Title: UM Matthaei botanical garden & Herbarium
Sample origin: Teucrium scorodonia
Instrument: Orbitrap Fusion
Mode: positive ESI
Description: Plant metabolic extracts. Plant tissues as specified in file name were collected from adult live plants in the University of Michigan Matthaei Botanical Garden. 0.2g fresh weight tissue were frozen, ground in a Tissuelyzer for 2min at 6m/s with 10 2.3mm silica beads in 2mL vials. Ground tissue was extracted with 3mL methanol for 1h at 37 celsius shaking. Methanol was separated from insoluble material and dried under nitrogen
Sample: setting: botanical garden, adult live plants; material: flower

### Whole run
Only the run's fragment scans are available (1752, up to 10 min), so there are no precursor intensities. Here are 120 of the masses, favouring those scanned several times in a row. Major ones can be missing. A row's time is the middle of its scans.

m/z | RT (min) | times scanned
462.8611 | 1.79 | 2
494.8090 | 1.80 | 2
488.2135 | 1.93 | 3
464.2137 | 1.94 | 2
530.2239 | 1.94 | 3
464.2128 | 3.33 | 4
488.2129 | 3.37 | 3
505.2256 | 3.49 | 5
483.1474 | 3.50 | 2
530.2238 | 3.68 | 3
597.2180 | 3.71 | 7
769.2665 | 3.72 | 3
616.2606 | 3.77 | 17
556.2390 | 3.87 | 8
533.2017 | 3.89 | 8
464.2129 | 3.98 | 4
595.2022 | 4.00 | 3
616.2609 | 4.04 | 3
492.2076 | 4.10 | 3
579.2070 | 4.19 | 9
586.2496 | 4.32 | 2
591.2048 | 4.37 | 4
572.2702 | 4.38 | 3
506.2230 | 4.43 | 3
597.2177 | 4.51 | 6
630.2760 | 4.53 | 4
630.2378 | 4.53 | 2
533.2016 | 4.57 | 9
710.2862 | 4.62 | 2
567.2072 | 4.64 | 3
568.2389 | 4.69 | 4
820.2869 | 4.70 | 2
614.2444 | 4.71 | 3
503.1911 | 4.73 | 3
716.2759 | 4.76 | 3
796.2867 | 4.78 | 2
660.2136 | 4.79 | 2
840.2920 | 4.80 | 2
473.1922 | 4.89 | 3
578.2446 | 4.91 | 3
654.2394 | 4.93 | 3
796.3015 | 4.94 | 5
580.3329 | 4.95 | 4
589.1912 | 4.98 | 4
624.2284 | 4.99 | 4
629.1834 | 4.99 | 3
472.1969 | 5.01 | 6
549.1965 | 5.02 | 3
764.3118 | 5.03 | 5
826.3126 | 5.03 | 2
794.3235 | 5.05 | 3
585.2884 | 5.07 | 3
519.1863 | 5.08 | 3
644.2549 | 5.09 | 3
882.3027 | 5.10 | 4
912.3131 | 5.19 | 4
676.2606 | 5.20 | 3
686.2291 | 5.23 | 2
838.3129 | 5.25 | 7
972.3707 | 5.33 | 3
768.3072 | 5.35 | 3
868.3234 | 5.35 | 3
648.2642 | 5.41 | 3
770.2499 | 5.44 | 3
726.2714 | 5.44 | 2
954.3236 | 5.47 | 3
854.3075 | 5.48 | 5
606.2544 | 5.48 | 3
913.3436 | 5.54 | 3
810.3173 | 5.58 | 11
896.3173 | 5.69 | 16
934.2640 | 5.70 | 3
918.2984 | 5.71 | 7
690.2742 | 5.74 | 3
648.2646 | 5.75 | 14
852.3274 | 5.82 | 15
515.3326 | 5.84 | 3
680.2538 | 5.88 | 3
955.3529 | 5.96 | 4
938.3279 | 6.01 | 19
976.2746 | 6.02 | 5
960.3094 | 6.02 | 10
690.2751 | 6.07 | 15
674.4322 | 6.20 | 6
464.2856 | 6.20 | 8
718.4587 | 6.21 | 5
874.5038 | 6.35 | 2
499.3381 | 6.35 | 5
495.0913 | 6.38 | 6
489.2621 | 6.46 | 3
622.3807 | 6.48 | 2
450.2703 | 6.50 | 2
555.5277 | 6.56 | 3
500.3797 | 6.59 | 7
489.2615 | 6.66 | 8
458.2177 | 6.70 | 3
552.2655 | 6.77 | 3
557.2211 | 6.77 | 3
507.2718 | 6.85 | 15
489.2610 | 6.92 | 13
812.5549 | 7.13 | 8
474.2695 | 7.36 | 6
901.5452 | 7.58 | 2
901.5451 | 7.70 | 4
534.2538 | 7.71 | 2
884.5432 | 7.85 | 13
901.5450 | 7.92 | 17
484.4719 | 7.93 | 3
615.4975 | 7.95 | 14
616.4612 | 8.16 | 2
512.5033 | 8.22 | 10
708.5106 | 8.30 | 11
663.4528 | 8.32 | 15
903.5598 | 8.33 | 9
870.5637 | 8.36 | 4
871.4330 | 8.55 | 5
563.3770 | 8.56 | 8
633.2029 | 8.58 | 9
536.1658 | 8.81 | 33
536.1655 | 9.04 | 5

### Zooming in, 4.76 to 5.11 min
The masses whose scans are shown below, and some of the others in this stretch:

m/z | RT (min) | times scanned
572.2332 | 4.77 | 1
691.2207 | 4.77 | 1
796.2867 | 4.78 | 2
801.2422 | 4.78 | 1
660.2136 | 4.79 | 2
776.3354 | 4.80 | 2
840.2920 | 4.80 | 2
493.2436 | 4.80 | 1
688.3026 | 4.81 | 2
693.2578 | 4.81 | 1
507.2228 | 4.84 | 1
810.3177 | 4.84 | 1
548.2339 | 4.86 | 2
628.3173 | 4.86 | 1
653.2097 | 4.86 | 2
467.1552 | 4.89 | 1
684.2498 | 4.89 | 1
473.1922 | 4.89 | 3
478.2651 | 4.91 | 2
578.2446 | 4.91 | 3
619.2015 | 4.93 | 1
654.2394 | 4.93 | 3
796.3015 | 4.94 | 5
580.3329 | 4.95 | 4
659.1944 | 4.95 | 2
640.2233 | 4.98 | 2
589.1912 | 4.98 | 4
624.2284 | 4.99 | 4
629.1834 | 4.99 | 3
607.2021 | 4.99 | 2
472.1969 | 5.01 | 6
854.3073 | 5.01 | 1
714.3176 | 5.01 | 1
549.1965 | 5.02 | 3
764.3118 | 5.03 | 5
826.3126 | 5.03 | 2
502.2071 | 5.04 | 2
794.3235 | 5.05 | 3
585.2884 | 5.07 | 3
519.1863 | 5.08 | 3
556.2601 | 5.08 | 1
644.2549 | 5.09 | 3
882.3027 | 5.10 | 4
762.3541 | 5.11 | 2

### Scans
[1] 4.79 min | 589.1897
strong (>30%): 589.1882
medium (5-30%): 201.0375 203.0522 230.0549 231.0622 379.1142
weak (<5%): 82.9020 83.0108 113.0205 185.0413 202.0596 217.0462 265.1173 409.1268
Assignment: C27H34NaO13+; most likely C27H34O13 as [M+Na]+. No structure assigned. Estimated probability 0.91.
Assigned peaks:
  m/z 83.0108 C2H4NaO2+
  m/z 113.0205 C3H6NaO3+
  m/z 185.0413 C6H10NaO5+
  m/z 201.0375 C6H10NaO6+
  m/z 202.0596 C10H11NaO3+•
  m/z 203.0522 C6H12NaO6+
  m/z 217.0462 C10H10NaO4+
  m/z 230.0549 C11H11NaO4+•
  m/z 231.0622 C11H12NaO4+
  m/z 379.1142 C20H20NaO6+
  m/z 409.1268 C21H22NaO7+
  m/z 589.1882 C27H34NaO13+ (precursor)

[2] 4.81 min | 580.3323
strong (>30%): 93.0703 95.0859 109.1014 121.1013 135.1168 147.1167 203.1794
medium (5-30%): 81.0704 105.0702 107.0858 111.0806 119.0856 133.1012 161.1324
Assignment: C27H50NO12+; most likely C27H46O12 as [M+NH4]+. No structure assigned. Estimated probability 0.99. Likely class: Prenol lipids.
Assigned peaks:
  m/z 81.0704 C6H9+
  m/z 93.0703 C7H9+
  m/z 95.0859 C7H11+
  m/z 105.0702 C8H9+
  m/z 107.0858 C8H11+
  m/z 109.1014 C8H13+
  m/z 111.0806 C7H11O+
  m/z 119.0856 C9H11+
  m/z 121.1013 C9H13+
  m/z 133.1012 C10H13+
  m/z 135.1168 C10H15+
  m/z 147.1167 C11H15+
  m/z 161.1324 C12H17+
  m/z 203.1794 C15H23+

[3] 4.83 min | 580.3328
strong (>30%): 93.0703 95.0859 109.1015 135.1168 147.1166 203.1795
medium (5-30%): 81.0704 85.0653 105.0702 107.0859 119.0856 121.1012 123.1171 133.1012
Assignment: C27H50NO12+; most likely C27H46O12 as [M+NH4]+. No structure assigned. Estimated probability 0.98. Likely class: Prenol lipids.
Assigned peaks:
  m/z 81.0704 C6H9+
  m/z 85.0653 C5H9O+
  m/z 93.0703 C7H9+
  m/z 95.0859 C7H11+
  m/z 105.0702 C8H9+
  m/z 107.0859 C8H11+
  m/z 109.1015 C8H13+
  m/z 119.0856 C9H11+
  m/z 121.1012 C9H13+
  m/z 123.1171 C9H15+
  m/z 133.1012 C10H13+
  m/z 135.1168 C10H15+
  m/z 147.1166 C11H15+
  m/z 203.1795 C15H23+

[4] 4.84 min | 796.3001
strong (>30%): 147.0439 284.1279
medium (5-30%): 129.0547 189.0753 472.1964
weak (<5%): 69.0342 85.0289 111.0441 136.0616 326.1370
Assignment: C37H50NO18+; most likely C37H49NO18 as [M+H]+. No structure assigned. Estimated probability 0.98. Likely class: Organooxygen compounds.
Assigned peaks:
  m/z 69.0342 C4H5O+
  m/z 129.0547 C6H9O3+
  m/z 147.0439 C9H7O2+
  m/z 189.0753 C8H13O5+
  m/z 284.1279 C17H18NO3+
  m/z 472.1964 C25H30NO8+

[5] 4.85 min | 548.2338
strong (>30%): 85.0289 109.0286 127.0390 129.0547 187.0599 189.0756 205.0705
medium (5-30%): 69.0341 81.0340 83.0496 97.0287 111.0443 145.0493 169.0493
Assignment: C24H38NO13+; most likely C24H34O13 as [M+NH4]+. No structure assigned. Estimated probability 0.99.
Assigned peaks:
  m/z 69.0341 C4H5O+
  m/z 81.0340 C5H5O+
  m/z 83.0496 C5H7O+
  m/z 85.0289 C4H5O2+
  m/z 97.0287 C5H5O2+
  m/z 109.0286 C6H5O2+
  m/z 111.0443 C6H7O2+
  m/z 127.0390 C6H7O3+
  m/z 129.0547 C6H9O3+
  m/z 145.0493 C6H9O4+
  m/z 169.0493 C8H9O4+
  m/z 187.0599 C8H11O5+
  m/z 189.0756 C8H13O5+
  m/z 205.0705 C8H13O6+

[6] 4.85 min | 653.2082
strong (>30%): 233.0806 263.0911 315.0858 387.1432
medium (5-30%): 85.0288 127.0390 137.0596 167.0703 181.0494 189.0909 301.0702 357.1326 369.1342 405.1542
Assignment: Tentative composition C30H37O16+. Estimated probability 0.79.
Assigned peaks:
  m/z 85.0288 C4H5O2+
  m/z 127.0390 C6H7O3+
  m/z 137.0596 C8H9O2+
  m/z 167.0703 C9H11O3+
  m/z 181.0494 C9H9O4+
  m/z 189.0909 C12H13O2+
  m/z 233.0806 C13H13O4+
  m/z 263.0911 C14H15O5+
  m/z 301.0702 C16H13O6+
  m/z 315.0858 C17H15O6+
  m/z 357.1326 C20H21O6+
  m/z 369.1342 C21H21O6+
  m/z 387.1432 C21H23O7+
  m/z 405.1542 C21H25O8+

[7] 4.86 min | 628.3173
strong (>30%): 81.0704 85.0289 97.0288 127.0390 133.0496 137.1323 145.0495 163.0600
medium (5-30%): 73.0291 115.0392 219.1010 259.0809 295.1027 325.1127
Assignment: C27H50NO15+; most likely C27H46O15 as [M+NH4]+. No structure assigned. Estimated probability 0.99.
Assigned peaks:
  m/z 73.0291 C3H5O2+
  m/z 81.0704 C6H9+
  m/z 85.0289 C4H5O2+
  m/z 97.0288 C5H5O2+
  m/z 115.0392 C5H7O3+
  m/z 127.0390 C6H7O3+
  m/z 133.0496 C5H9O4+
  m/z 137.1323 C10H17+
  m/z 145.0495 C6H9O4+
  m/z 163.0600 C6H11O5+
  m/z 219.1010 C13H15O3+
  m/z 259.0809 C11H15O7+
  m/z 295.1027 C11H19O9+
  m/z 325.1127 C12H21O10+

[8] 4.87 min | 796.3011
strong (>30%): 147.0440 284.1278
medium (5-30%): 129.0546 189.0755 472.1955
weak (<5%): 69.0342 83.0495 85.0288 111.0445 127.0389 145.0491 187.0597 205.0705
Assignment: C37H50NO18+; most likely C37H49NO18 as [M+H]+. No structure assigned. Estimated probability 0.98.
Assigned peaks:
  m/z 69.0342 C4H5O+
  m/z 129.0546 C6H9O3+
  m/z 147.0440 C9H7O2+
  m/z 189.0755 C8H13O5+
  m/z 205.0705 C8H13O6+
  m/z 284.1278 C17H18NO3+
  m/z 472.1955 C25H30NO8+

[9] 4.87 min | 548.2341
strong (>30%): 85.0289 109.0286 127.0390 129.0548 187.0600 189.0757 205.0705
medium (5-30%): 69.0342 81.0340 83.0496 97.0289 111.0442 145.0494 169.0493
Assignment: C24H38NO13+; most likely C24H34O13 as [M+NH4]+. No structure assigned. Estimated probability 0.99.
Assigned peaks:
  m/z 69.0342 C4H5O+
  m/z 81.0340 C5H5O+
  m/z 83.0496 C5H7O+
  m/z 85.0289 C4H5O2+
  m/z 97.0289 C5H5O2+
  m/z 109.0286 C6H5O2+
  m/z 111.0442 C6H7O2+
  m/z 127.0390 C6H7O3+
  m/z 129.0548 C6H9O3+
  m/z 145.0494 C6H9O4+
  m/z 169.0493 C8H9O4+
  m/z 187.0600 C8H11O5+
  m/z 189.0757 C8H13O5+
  m/z 205.0705 C8H13O6+

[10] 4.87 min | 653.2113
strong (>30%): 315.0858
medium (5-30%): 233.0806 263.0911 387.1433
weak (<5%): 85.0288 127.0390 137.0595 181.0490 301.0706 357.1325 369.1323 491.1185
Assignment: Tentative composition C30H37O16+. Estimated probability 0.79.
Assigned peaks:
  m/z 233.0806 C13H13O4+
  m/z 263.0911 C14H15O5+
  m/z 301.0706 C16H13O6+
  m/z 315.0858 C17H15O6+
  m/z 387.1433 C21H23O7+
  m/z 491.1185 C23H23O12+

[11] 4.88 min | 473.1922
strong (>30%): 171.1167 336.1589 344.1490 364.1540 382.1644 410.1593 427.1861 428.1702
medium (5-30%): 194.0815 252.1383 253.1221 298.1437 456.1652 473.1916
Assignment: C24H29N2O8+; most likely C24H28N2O8 as [M+H]+. No structure assigned. Estimated probability 0.79.
Assigned peaks:
  m/z 171.1167 C13H15+
  m/z 194.0815 C10H12NO3+
  m/z 252.1383 C17H18NO+
  m/z 253.1221 C17H17O2+
  m/z 298.1437 C18H20NO3+
  m/z 336.1589 C21H22NO3+
  m/z 344.1490 C19H22NO5+
  m/z 364.1540 C22H22NO4+
  m/z 382.1644 C22H24NO5+
  m/z 410.1593 C23H24NO6+
  m/z 427.1861 C23H27N2O6+
  m/z 428.1702 C23H26NO7+
  m/z 456.1652 C24H26NO8+
  m/z 473.1916 C24H29N2O8+ (precursor)

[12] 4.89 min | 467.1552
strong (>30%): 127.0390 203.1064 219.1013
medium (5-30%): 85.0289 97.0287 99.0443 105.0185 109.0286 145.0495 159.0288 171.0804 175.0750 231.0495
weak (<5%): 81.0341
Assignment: The ion is C22H27O11+. Estimated probability 0.99.
Assigned peaks:
  m/z 85.0289 C4H5O2+
  m/z 97.0287 C5H5O2+
  m/z 99.0443 C5H7O2+
  m/z 105.0185 C3H5O4+
  m/z 109.0286 C6H5O2+
  m/z 127.0390 C6H7O3+
  m/z 145.0495 C6H9O4+
  m/z 159.0288 C6H7O5+
  m/z 171.0804 C12H11O+
  m/z 175.0750 C11H11O2+
  m/z 203.1064 C13H15O2+
  m/z 219.1013 C13H15O3+
  m/z 231.0495 C9H11O7+

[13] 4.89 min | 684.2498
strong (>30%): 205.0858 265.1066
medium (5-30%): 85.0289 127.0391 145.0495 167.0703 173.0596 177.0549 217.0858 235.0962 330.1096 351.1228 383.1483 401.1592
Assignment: C31H42NO16+; most likely C31H38O16 as [M+NH4]+. No structure assigned. Estimated probability 0.99. Likely class: Lignan glycosides.
Structure candidates for C31H38O16 [M+NH4]+, most likely first:
  COc1cc(C2OCC3C(c4cc(OC)c(OC5OC(COC(=O)CC(=O)O)C(O)C(O)C5O)c(OC)c4)OCC23)cc(OC)c1O (in silico), p=0.22
  none of these, p=0.78
Assigned peaks:
  m/z 85.0289 C4H5O2+
  m/z 127.0391 C6H7O3+
  m/z 145.0495 C6H9O4+
  m/z 167.0703 C9H11O3+
  m/z 173.0596 C11H9O2+
  m/z 177.0549 C10H9O3+
  m/z 205.0858 C12H13O3+
  m/z 217.0858 C13H13O3+
  m/z 235.0962 C13H15O4+
  m/z 265.1066 C14H17O5+
  m/z 330.1096 C18H18O6+•
  m/z 351.1228 C21H19O5+
  m/z 383.1483 C22H23O6+
  m/z 401.1592 C22H25O7+

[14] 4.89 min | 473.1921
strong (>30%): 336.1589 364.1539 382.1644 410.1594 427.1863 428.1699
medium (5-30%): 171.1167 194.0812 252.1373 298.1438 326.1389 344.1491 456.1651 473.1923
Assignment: C24H29N2O8+; most likely C24H28N2O8 as [M+H]+. No structure assigned. Estimated probability 0.79. Likely class: Carboxylic acids and derivatives.
Assigned peaks:
  m/z 171.1167 C13H15+
  m/z 194.0812 C10H12NO3+
  m/z 252.1373 C17H18NO+
  m/z 298.1438 C18H20NO3+
  m/z 326.1389 C19H20NO4+
  m/z 336.1589 C21H22NO3+
  m/z 344.1491 C19H22NO5+
  m/z 364.1539 C22H22NO4+
  m/z 382.1644 C22H24NO5+
  m/z 410.1594 C23H24NO6+
  m/z 427.1863 C23H27N2O6+
  m/z 428.1699 C23H26NO7+
  m/z 456.1651 C24H26NO8+
  m/z 473.1923 C24H29N2O8+ (precursor)

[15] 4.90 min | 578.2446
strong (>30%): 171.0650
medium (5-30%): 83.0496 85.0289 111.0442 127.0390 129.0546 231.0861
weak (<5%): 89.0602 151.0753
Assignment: C25H40NO14+; most likely C25H36O14 as [M+NH4]+. No structure assigned. Estimated probability 0.99.
Assigned peaks:
  m/z 83.0496 C5H7O+
  m/z 85.0289 C4H5O2+
  m/z 111.0442 C6H7O2+
  m/z 127.0390 C6H7O3+
  m/z 129.0546 C6H9O3+
  m/z 171.0650 C8H11O4+
  m/z 231.0861 C10H15O6+

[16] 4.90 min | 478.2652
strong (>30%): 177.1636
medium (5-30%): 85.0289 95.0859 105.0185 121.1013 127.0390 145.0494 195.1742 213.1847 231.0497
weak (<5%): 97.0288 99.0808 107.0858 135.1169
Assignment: C22H40NO10+; most likely C22H36O10 as [M+NH4]+. No structure assigned. Estimated probability 0.99.
Assigned peaks:
  m/z 85.0289 C4H5O2+
  m/z 95.0859 C7H11+
  m/z 105.0185 C3H5O4+
  m/z 107.0858 C8H11+
  m/z 121.1013 C9H13+
  m/z 127.0390 C6H7O3+
  m/z 145.0494 C6H9O4+
  m/z 177.1636 C13H21+
  m/z 195.1742 C13H23O+
  m/z 213.1847 C13H25O2+
  m/z 231.0497 C9H11O7+

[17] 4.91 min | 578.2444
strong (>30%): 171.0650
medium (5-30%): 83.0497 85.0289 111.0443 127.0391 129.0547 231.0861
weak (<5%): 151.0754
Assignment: C25H40NO14+; most likely C25H36O14 as [M+NH4]+. No structure assigned. Estimated probability 0.99.
Assigned peaks:
  m/z 83.0497 C5H7O+
  m/z 85.0289 C4H5O2+
  m/z 111.0443 C6H7O2+
  m/z 127.0391 C6H7O3+
  m/z 129.0547 C6H9O3+
  m/z 171.0650 C8H11O4+
  m/z 231.0861 C10H15O6+

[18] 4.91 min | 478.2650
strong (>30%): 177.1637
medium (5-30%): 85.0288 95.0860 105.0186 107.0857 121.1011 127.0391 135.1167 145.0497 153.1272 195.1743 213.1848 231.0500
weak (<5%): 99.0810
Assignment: C22H40NO10+; most likely C22H36O10 as [M+NH4]+. No structure assigned. Estimated probability 0.99.
Assigned peaks:
  m/z 85.0288 C4H5O2+
  m/z 95.0860 C7H11+
  m/z 105.0186 C3H5O4+
  m/z 107.0857 C8H11+
  m/z 121.1011 C9H13+
  m/z 127.0391 C6H7O3+
  m/z 135.1167 C10H15+
  m/z 145.0497 C6H9O4+
  m/z 153.1272 C10H17O+
  m/z 177.1637 C13H21+
  m/z 195.1743 C13H23O+
  m/z 213.1848 C13H25O2+
  m/z 231.0500 C9H11O7+

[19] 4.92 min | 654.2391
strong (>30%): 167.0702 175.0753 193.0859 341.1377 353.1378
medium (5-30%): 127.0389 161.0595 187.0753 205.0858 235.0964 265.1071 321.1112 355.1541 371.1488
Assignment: C30H40NO15+; most likely C30H36O15 as [M+NH4]+. No structure assigned. Estimated probability 0.95.
Assigned peaks:
  m/z 127.0389 C6H7O3+
  m/z 161.0595 C10H9O2+
  m/z 167.0702 C9H11O3+
  m/z 175.0753 C11H11O2+
  m/z 187.0753 C12H11O2+
  m/z 193.0859 C11H13O3+
  m/z 205.0858 C12H13O3+
  m/z 235.0964 C13H15O4+
  m/z 265.1071 C14H17O5+
  m/z 321.1112 C20H17O4+
  m/z 341.1377 C20H21O5+
  m/z 353.1378 C21H21O5+
  m/z 355.1541 C21H23O5+
  m/z 371.1488 C21H23O6+

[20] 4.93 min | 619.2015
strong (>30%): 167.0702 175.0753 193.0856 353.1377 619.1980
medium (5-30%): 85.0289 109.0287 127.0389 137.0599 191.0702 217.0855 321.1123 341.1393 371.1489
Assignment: Comes out with scan 19, and together they fit one molecule, C30H36O15, as [M+NH4]+ there and [M+H-H2O]+ here. So this ion is probably C30H35O14+.
Assigned peaks:
  m/z 85.0289 C4H5O2+
  m/z 109.0287 C6H5O2+
  m/z 127.0389 C6H7O3+
  m/z 137.0599 C8H9O2+
  m/z 167.0702 C9H11O3+
  m/z 175.0753 C11H11O2+
  m/z 191.0702 C11H11O3+
  m/z 193.0856 C11H13O3+
  m/z 217.0855 C13H13O3+
  m/z 321.1123 C20H17O4+
  m/z 341.1393 C20H21O5+
  m/z 353.1377 C21H21O5+
  m/z 371.1489 C21H23O6+
  m/z 619.1980 C30H35O14+ (precursor)

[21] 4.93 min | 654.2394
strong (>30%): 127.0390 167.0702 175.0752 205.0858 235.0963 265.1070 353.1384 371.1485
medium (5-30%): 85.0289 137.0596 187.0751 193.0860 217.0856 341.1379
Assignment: C30H40NO15+; most likely C30H36O15 as [M+NH4]+. No structure assigned. Estimated probability 0.98. Likely class: Lignan glycosides.
Assigned peaks:
  m/z 85.0289 C4H5O2+
  m/z 127.0390 C6H7O3+
  m/z 137.0596 C8H9O2+
  m/z 167.0702 C9H11O3+
  m/z 175.0752 C11H11O2+
  m/z 187.0751 C12H11O2+
  m/z 193.0860 C11H13O3+
  m/z 205.0858 C12H13O3+
  m/z 217.0856 C13H13O3+
  m/z 235.0963 C13H15O4+
  m/z 265.1070 C14H17O5+
  m/z 341.1379 C20H21O5+
  m/z 353.1384 C21H21O5+
  m/z 371.1485 C21H23O6+

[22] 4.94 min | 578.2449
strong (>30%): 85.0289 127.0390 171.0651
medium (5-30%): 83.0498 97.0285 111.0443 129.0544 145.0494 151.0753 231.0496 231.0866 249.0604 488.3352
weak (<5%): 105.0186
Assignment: C25H40NO14+; most likely C25H36O14 as [M+NH4]+. No structure assigned. Estimated probability 0.96.
Assigned peaks:
  m/z 83.0498 C5H7O+
  m/z 85.0289 C4H5O2+
  m/z 97.0285 C5H5O2+
  m/z 105.0186 C3H5O4+
  m/z 111.0443 C6H7O2+
  m/z 127.0390 C6H7O3+
  m/z 129.0544 C6H9O3+
  m/z 145.0494 C6H9O4+
  m/z 151.0753 C9H11O2+
  m/z 171.0651 C8H11O4+
  m/z 231.0496 C9H11O7+
  m/z 231.0866 C10H15O6+
  m/z 249.0604 C9H13O8+

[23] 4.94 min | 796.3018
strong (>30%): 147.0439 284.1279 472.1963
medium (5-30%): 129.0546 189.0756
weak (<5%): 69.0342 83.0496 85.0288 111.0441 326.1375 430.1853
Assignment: C37H50NO18+; most likely C37H49NO18 as [M+H]+. No structure assigned. Estimated probability 0.98. Likely class: Organooxygen compounds.
Assigned peaks:
  m/z 129.0546 C6H9O3+
  m/z 147.0439 C9H7O2+
  m/z 189.0756 C8H13O5+
  m/z 284.1279 C17H18NO3+
  m/z 326.1375 C19H20NO4+
  m/z 472.1963 C25H30NO8+

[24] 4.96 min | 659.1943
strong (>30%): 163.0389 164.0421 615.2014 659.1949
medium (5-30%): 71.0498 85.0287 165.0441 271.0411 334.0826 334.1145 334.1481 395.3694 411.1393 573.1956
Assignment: Elutes with scan 19, and together they fit one molecule, C30H36O15, as [M+NH4]+ there and [M+Na]+ here. So this ion is probably C30H36NaO15+.

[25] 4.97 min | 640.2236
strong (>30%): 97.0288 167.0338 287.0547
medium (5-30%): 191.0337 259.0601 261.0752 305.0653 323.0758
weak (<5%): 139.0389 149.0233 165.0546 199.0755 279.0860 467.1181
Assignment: C29H38NO15+; most likely C29H34O15 as [M+NH4]+. No structure assigned. Estimated probability 0.96.
Assigned peaks:
  m/z 97.0288 C5H5O2+
  m/z 149.0233 C8H5O3+
  m/z 167.0338 C8H7O4+
  m/z 191.0337 C10H7O4+
  m/z 259.0601 C14H11O5+
  m/z 261.0752 C14H13O5+
  m/z 287.0547 C15H11O6+
  m/z 305.0653 C15H13O7+
  m/z 323.0758 C15H15O8+

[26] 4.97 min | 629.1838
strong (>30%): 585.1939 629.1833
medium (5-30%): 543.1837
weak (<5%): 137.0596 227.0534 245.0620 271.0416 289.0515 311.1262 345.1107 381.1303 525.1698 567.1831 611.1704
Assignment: C29H34NaO14+; most likely C29H34O14 as [M+Na]+. No structure assigned. Estimated probability 0.92.
Assigned peaks:
  m/z 137.0596 C8H9O2+
  m/z 227.0534 C8H12NaO6+
  m/z 271.0416 C9H12NaO8+
  m/z 381.1303 C20H22NaO6+
  m/z 543.1837 C26H32NaO11+
  m/z 567.1831 C28H32NaO11+
  m/z 585.1939 C28H34NaO12+
  m/z 629.1833 C29H34NaO14+ (precursor)

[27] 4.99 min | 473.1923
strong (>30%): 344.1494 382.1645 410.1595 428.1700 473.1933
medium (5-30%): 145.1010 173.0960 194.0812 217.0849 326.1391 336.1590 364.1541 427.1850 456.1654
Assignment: C24H29N2O8+; most likely C24H28N2O8 as [M+H]+. No structure assigned. Estimated probability 0.78. Likely class: Carboxylic acids and derivatives.
Assigned peaks:
  m/z 145.1010 C11H13+
  m/z 173.0960 C12H13O+
  m/z 194.0812 C10H12NO3+
  m/z 326.1391 C19H20NO4+
  m/z 336.1590 C21H22NO3+
  m/z 344.1494 C19H22NO5+
  m/z 364.1541 C22H22NO4+
  m/z 382.1645 C22H24NO5+
  m/z 410.1595 C23H24NO6+
  m/z 427.1850 C23H27N2O6+
  m/z 428.1700 C23H26NO7+
  m/z 456.1654 C24H26NO8+
  m/z 473.1933 C24H29N2O8+ (precursor)

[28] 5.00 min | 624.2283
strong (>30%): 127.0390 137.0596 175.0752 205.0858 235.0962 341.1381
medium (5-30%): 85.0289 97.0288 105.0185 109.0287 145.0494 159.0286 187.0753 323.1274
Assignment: Comes out with scan 26, and together they fit one molecule, C29H34O14, as [M+Na]+ there and [M+NH4]+ here. So this ion is probably C29H38NO14+.
Structure candidates for C29H34O14 [M+NH4]+, most likely first:
  COc1cc(C2OCC3C(c4ccc(OC5OC(COC(=O)CC(=O)O)C(O)C(O)C5O)c(OC)c4)OCC23)ccc1O (in silico), p=0.15
  none of these, p=0.85
Assigned peaks:
  m/z 85.0289 C4H5O2+
  m/z 97.0288 C5H5O2+
  m/z 105.0185 C3H5O4+
  m/z 109.0287 C6H5O2+
  m/z 127.0390 C6H7O3+
  m/z 137.0596 C8H9O2+
  m/z 145.0494 C6H9O4+
  m/z 159.0286 C6H7O5+
  m/z 175.0752 C11H11O2+
  m/z 187.0753 C12H11O2+
  m/z 205.0858 C12H13O3+
  m/z 235.0962 C13H15O4+
  m/z 323.1274 C20H19O4+
  m/z 341.1381 C20H21O5+

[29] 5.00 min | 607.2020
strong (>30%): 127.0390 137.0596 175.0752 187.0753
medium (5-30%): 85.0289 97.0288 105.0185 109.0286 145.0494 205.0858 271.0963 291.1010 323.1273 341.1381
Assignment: Comes out with scan 26, and together they fit one molecule, C29H34O14, as [M+Na]+ there and [M+H]+ here. The ion is then C29H35O14+.
Structure candidates for C29H34O14 [M+H]+, most likely first:
  COc1cc(C2OCC3C(c4ccc(OC5OC(COC(=O)CC(=O)O)C(O)C(O)C5O)c(OC)c4)OCC23)ccc1O (in silico), p=0.15
  none of these, p=0.85
Assigned peaks:
  m/z 85.0289 C4H5O2+
  m/z 97.0288 C5H5O2+
  m/z 105.0185 C3H5O4+
  m/z 109.0286 C6H5O2+
  m/z 127.0390 C6H7O3+
  m/z 137.0596 C8H9O2+
  m/z 145.0494 C6H9O4+
  m/z 175.0752 C11H11O2+
  m/z 187.0753 C12H11O2+
  m/z 205.0858 C12H13O3+
  m/z 271.0963 C16H15O4+
  m/z 291.1010 C19H15O3+
  m/z 323.1273 C20H19O4+
  m/z 341.1381 C20H21O5+

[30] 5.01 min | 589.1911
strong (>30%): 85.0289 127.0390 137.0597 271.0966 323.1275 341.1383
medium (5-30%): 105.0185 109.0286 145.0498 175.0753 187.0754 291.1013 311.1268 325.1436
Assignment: The ion is C29H33O13+. Estimated probability 0.99.
Assigned peaks:
  m/z 85.0289 C4H5O2+
  m/z 105.0185 C3H5O4+
  m/z 109.0286 C6H5O2+
  m/z 127.0390 C6H7O3+
  m/z 137.0597 C8H9O2+
  m/z 145.0498 C6H9O4+
  m/z 175.0753 C11H11O2+
  m/z 187.0754 C12H11O2+
  m/z 271.0966 C16H15O4+
  m/z 291.1013 C19H15O3+
  m/z 311.1268 C19H19O4+
  m/z 323.1275 C20H19O4+
  m/z 325.1436 C20H21O4+
  m/z 341.1383 C20H21O5+

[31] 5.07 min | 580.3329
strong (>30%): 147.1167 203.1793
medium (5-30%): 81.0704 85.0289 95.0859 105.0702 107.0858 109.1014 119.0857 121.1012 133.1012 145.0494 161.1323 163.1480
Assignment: C27H50NO12+; most likely C27H46O12 as [M+NH4]+. No structure assigned. Estimated probability 0.99. Likely class: Prenol lipids.
Assigned peaks:
  m/z 81.0704 C6H9+
  m/z 85.0289 C4H5O2+
  m/z 95.0859 C7H11+
  m/z 105.0702 C8H9+
  m/z 107.0858 C8H11+
  m/z 109.1014 C8H13+
  m/z 119.0857 C9H11+
  m/z 121.1012 C9H13+
  m/z 133.1012 C10H13+
  m/z 145.0494 C6H9O4+
  m/z 147.1167 C11H15+
  m/z 161.1323 C12H17+
  m/z 163.1480 C12H19+
  m/z 203.1793 C15H23+

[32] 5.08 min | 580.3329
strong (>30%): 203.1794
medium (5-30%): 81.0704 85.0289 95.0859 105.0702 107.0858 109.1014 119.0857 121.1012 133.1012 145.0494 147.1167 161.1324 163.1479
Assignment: C27H50NO12+; most likely C27H46O12 as [M+NH4]+. No structure assigned. Estimated probability 0.99. Likely class: Prenol lipids.
Assigned peaks:
  m/z 81.0704 C6H9+
  m/z 85.0289 C4H5O2+
  m/z 95.0859 C7H11+
  m/z 105.0702 C8H9+
  m/z 107.0858 C8H11+
  m/z 109.1014 C8H13+
  m/z 119.0857 C9H11+
  m/z 121.1012 C9H13+
  m/z 133.1012 C10H13+
  m/z 145.0494 C6H9O4+
  m/z 147.1167 C11H15+
  m/z 161.1324 C12H17+
  m/z 163.1479 C12H19+
  m/z 203.1794 C15H23+

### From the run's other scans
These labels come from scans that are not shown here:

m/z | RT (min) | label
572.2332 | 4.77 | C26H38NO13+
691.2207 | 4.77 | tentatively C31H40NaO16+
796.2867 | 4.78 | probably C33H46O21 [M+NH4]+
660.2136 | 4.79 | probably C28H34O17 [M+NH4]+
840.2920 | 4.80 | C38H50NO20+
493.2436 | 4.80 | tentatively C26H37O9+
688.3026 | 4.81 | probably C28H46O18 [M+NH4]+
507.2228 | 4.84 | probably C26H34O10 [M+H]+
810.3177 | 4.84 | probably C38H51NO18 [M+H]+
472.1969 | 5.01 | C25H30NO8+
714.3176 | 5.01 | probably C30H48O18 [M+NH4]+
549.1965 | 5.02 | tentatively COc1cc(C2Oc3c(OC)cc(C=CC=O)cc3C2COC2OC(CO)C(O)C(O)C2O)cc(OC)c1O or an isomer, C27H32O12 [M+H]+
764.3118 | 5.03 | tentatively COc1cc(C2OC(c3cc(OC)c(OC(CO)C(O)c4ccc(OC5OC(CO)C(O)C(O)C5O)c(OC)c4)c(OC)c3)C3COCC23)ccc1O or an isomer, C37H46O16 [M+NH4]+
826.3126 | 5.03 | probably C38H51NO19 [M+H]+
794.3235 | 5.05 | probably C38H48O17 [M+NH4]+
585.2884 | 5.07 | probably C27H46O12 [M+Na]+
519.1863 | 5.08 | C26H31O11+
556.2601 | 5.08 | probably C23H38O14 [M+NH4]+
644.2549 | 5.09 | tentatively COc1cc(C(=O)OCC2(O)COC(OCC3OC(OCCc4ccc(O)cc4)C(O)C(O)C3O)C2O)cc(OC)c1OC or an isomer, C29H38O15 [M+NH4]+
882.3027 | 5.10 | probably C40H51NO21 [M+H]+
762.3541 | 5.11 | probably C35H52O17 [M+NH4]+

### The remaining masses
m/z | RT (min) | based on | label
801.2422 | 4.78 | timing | probably [M+Na]+ of the molecule that gives 796.2867 (C33H46O21)
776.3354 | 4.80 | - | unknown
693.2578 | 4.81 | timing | probably [M+Na]+ of the molecule that gives 688.3026 (C28H46O18)
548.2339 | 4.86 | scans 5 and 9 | probably C24H34O13 [M+NH4]+
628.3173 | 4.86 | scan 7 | probably C27H46O15 [M+NH4]+
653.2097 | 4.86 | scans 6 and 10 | tentatively C30H37O16+
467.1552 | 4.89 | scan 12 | C22H27O11+
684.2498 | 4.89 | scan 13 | probably C31H38O16 [M+NH4]+
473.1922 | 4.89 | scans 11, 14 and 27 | probably C24H28N2O8 [M+H]+
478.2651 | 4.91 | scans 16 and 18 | probably C22H36O10 [M+NH4]+
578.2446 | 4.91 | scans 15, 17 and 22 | probably C25H36O14 [M+NH4]+
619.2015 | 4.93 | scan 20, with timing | probably [M+H-H2O]+ of the molecule that gives 654.2394 (C30H36O15)
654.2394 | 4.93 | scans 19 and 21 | probably C30H36O15 [M+NH4]+
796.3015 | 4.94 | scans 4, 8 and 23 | probably C37H49NO18 [M+H]+
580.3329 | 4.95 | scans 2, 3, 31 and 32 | probably C27H46O12 [M+NH4]+
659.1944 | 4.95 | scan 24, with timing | probably [M+Na]+ of the molecule that gives 654.2394 (C30H36O15)
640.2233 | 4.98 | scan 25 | probably C29H34O15 [M+NH4]+
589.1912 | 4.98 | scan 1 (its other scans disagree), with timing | probably C27H34O13 [M+Na]+, though it may just be [M+H-H2O]+ of the molecule that gives 607.2021 (C29H34O14)
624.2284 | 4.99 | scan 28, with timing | probably [M+NH4]+ of the molecule that gives 607.2021 (C29H34O14)
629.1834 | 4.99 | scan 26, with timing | probably [M+Na]+ of the molecule that gives 607.2021 (C29H34O14)
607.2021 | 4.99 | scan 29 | probably C29H34O14 [M+H]+
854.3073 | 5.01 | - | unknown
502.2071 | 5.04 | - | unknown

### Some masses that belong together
- At 4.78 min, 2 masses probably come from one molecule, C33H46O21: 796.2867 [M+NH4]+ and 801.2422 [M+Na]+.
- At 4.81 min, 2 masses probably come from one molecule, C28H46O18: 688.3026 [M+NH4]+ and 693.2578 [M+Na]+.
- At 4.93 min, 3 masses probably come from one molecule, C30H36O15: 654.2394 [M+NH4]+, 659.1944 [M+Na]+ and 619.2015 [M+H-H2O]+.
- At 4.99 min, 3 masses probably come from one molecule, C29H34O14: 607.2021 [M+H]+, 629.1834 [M+Na]+ and 624.2284 [M+NH4]+.